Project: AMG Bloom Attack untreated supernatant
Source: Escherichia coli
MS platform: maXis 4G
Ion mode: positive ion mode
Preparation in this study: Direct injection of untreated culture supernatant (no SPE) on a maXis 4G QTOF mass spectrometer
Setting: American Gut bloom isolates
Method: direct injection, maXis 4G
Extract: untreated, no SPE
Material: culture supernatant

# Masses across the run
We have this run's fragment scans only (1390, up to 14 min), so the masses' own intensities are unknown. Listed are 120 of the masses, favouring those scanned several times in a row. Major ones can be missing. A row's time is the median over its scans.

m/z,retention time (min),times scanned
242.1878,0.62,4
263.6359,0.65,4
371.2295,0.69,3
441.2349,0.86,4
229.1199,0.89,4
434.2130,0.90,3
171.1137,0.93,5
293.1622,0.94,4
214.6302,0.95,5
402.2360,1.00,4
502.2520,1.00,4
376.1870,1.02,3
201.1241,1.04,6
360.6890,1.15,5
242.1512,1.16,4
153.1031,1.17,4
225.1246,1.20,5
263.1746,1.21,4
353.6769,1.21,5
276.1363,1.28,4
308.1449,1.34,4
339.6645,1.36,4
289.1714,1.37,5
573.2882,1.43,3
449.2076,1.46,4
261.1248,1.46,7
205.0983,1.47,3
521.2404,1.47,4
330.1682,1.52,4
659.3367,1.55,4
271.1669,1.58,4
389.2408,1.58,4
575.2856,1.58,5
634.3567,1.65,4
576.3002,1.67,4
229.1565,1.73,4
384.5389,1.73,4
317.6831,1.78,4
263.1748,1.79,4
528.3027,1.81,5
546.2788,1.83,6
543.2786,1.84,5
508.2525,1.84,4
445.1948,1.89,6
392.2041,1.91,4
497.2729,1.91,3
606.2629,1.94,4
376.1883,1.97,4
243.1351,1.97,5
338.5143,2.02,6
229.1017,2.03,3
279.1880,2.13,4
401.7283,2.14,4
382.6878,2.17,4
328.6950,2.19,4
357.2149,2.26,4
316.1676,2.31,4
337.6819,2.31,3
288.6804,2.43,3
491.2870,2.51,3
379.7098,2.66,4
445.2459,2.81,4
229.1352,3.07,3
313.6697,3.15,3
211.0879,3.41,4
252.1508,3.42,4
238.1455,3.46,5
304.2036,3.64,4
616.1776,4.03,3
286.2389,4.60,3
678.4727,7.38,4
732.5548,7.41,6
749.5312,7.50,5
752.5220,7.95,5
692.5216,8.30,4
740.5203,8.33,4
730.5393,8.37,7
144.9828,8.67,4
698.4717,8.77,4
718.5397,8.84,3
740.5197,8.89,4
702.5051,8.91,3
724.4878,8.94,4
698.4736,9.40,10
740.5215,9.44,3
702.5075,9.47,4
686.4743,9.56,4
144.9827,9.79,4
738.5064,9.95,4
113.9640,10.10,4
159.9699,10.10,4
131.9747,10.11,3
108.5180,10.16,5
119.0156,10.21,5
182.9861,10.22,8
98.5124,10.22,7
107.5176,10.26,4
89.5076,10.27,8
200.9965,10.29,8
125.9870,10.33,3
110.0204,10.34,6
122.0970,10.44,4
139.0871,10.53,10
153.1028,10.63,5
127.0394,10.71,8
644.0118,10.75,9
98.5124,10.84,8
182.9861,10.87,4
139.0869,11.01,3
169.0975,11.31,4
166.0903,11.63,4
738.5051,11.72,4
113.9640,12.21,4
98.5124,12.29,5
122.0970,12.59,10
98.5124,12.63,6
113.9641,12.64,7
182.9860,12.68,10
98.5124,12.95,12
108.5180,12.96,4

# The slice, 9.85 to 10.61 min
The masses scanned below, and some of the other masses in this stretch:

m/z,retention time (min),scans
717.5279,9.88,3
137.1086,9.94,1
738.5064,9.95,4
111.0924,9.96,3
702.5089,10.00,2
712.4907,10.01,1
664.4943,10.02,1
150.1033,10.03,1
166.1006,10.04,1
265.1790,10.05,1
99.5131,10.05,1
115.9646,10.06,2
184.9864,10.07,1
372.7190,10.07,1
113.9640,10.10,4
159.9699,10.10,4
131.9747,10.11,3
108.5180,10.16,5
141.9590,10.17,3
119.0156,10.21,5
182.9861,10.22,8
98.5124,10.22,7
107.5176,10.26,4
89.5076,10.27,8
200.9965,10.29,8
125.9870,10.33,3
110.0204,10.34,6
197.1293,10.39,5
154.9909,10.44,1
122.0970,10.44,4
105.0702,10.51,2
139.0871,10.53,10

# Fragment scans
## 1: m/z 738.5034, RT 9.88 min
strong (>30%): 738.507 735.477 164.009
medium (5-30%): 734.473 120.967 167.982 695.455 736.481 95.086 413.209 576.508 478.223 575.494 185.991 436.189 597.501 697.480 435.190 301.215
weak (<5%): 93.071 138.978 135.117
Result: Composition C39H74NNaO8P+; not identified further.

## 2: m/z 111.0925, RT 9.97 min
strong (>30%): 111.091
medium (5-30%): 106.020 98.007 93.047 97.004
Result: Composition C6H11N2+; not identified further. This scan alone may not settle the call.

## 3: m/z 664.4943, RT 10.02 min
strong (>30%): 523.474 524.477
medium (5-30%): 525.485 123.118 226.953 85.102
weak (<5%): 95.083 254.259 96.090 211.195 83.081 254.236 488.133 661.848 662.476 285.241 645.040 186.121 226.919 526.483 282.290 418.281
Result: PE 30:0, C35H70NO8P, [M+H]+; phosphatidylethanolamine by its class-specific fragments. Sum composition; the individual chains are not resolved.
Peak assignments:
  525.485 C33H65O4+
  523.474 C33H63O4+
  123.118 C9H15+
  85.102 C6H13+

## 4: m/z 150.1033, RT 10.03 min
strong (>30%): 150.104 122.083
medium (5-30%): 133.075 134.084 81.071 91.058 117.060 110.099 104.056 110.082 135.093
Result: Tentative composition C8H12N3+. This scan alone may not settle the call.

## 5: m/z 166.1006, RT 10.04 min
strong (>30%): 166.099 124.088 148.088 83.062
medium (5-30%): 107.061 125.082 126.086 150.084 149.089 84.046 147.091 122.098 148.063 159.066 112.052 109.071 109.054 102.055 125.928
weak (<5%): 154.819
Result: No confident match or formula.

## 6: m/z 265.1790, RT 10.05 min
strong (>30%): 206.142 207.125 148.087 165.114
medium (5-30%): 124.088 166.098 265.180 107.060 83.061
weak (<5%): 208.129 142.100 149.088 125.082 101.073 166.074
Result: No annotation.

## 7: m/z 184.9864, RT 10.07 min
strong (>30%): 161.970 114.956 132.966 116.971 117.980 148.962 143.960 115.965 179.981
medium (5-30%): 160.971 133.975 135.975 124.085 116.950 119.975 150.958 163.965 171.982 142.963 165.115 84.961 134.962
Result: Reads as inorganic or metal-containing ion. Confidence 0.80.

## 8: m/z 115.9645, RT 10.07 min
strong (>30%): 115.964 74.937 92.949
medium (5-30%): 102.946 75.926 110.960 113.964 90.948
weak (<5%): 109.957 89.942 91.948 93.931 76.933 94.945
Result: Reads as inorganic or metal-containing ion. Confidence 0.80.

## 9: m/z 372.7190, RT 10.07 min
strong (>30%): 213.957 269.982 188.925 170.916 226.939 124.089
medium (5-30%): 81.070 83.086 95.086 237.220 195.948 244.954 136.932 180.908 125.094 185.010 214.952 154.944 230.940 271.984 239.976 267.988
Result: Low-mass fragments fit 95.086 C7H11+, 83.086 C6H11+, 81.070 C6H9+.

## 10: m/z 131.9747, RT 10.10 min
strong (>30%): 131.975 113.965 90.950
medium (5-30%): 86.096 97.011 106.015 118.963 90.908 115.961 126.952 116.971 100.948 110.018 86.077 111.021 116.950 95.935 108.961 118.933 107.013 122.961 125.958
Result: Reads as inorganic or metal-containing ion. Confidence 0.80.

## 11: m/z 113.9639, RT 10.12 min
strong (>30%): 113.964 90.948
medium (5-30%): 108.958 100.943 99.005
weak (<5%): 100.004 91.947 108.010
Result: Reads as inorganic or metal-containing ion. Confidence 0.80.

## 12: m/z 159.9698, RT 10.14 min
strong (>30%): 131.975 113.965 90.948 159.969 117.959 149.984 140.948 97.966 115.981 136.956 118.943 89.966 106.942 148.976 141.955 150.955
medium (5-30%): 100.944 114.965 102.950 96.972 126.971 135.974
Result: Tentative composition C4H2NO4S+. This scan alone may not settle the call. Some main peaks are unassigned, so the spectrum may be mixed.

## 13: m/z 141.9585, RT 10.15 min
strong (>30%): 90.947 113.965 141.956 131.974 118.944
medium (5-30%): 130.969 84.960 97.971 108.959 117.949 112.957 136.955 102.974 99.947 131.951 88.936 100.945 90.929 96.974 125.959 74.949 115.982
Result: Reads as inorganic or metal-containing ion. Confidence 0.80.

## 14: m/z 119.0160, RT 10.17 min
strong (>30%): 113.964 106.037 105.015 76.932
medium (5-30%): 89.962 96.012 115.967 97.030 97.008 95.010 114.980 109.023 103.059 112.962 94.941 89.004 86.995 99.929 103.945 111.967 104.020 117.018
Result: Reads as inorganic or metal-containing ion. This scan alone may not settle the call. Confidence 0.54.

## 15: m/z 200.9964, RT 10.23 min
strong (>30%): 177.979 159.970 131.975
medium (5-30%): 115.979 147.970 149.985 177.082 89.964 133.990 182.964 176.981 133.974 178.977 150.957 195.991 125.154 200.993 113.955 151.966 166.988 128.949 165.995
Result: Reads as inorganic or metal-containing ion. Confidence 0.80.

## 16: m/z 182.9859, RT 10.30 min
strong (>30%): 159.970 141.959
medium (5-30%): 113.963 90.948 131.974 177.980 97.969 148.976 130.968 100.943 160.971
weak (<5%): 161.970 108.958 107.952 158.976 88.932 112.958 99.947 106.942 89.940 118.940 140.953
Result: Reads as inorganic or metal-containing ion. Confidence 0.80.

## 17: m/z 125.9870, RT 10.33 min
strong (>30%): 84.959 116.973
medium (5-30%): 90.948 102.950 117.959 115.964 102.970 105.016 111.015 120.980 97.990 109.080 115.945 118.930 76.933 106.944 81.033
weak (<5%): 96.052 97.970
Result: Reads as inorganic or metal-containing ion. Confidence 0.80.

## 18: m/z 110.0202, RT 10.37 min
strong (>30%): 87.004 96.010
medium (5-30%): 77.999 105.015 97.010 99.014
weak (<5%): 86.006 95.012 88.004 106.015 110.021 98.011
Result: Reads as inorganic or metal-containing ion. This scan alone may not settle the call. Confidence 0.78.

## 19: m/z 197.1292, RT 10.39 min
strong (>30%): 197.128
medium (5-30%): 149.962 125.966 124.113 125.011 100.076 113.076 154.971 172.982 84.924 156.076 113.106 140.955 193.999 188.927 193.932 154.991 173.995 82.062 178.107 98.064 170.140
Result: Tentative composition C10H17N2O2+.

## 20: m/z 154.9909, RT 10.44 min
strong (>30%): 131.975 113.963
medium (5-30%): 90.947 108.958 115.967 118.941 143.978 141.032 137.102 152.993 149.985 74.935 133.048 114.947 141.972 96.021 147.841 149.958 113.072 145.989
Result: Reads as inorganic or metal-containing ion. Confidence 0.80.

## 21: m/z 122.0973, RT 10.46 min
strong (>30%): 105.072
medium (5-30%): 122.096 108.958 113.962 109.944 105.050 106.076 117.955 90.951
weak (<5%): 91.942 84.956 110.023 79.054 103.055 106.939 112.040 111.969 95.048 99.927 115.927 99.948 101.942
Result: Composition C8H12N+; not identified further. This scan alone may not settle the call.

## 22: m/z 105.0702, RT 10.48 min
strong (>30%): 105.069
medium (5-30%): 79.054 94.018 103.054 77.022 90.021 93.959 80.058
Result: Composition C8H9+; not identified further.

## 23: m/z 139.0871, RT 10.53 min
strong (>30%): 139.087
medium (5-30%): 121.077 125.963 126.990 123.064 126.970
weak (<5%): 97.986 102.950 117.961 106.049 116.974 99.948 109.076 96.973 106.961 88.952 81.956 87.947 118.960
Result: C7H11N2O+; most likely C7H10N2O as [M+H]+. No structure assigned.

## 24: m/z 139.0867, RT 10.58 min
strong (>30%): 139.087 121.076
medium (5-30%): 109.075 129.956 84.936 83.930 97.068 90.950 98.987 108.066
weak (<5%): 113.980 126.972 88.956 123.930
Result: C7H11N2O+; most likely C7H10N2O as [M+H]+. No structure assigned. Confidence 0.97.
Candidates for C7H10N2O [M+H]+, with the chance of each:
  2-(6-methylpyrazin-2-yl)ethanol, Cc1cncc(CCO)n1: 10%
  (5-cyclopropyl-1H-imidazol-2-yl)methanol, OCc1ncc(C2CC2)[nH]1: 9%
  3-(2-methyl-1H-imidazol-5-yl)prop-2-en-1-ol, Cc1ncc(C=CCO)[nH]1: 9%
  2-(5-methylpyrimidin-2-yl)ethanol, Cc1cnc(CCO)nc1: 7%
  something else: 65%
Peak assignments:
  139.087 C7H11N2O+ precursor
  121.076 C7H9N2+ (H2O lost)
  109.075 C6H9N2+ (CH2O lost)

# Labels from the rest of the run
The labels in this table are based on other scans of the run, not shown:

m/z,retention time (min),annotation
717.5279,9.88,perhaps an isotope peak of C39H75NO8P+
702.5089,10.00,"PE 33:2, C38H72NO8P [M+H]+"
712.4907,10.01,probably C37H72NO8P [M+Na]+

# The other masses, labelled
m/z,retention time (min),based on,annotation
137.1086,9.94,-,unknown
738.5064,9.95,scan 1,probably C39H74NNaO8P+
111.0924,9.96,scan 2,probably C6H11N2+
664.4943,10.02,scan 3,"PE 30:0, C35H70NO8P [M+H]+"
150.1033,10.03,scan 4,tentatively C8H12N3+
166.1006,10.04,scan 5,unknown
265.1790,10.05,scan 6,unknown
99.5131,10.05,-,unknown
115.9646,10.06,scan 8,probably an inorganic or metal-containing ion
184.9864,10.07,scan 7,probably an inorganic or metal-containing ion
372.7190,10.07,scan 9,unknown
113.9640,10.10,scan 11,probably an inorganic or metal-containing ion
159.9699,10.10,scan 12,tentatively C4H2NO4S+ (the spectrum may be mixed)
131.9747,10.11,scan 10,probably an inorganic or metal-containing ion
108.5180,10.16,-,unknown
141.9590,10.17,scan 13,probably an inorganic or metal-containing ion
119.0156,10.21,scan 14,probably an inorganic or metal-containing ion
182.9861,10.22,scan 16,probably an inorganic or metal-containing ion
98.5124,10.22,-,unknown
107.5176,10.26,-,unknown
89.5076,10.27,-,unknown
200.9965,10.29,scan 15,probably an inorganic or metal-containing ion
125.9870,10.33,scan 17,probably an inorganic or metal-containing ion
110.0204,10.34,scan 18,probably an inorganic or metal-containing ion
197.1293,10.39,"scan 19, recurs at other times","tentatively C10H17N2O2+ (perhaps background, or a peak's tail)"
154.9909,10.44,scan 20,probably an inorganic or metal-containing ion
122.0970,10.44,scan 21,probably C8H12N+
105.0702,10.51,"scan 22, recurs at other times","probably C8H9+ (perhaps background, or a peak's tail)"
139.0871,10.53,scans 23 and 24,probably C7H10N2O [M+H]+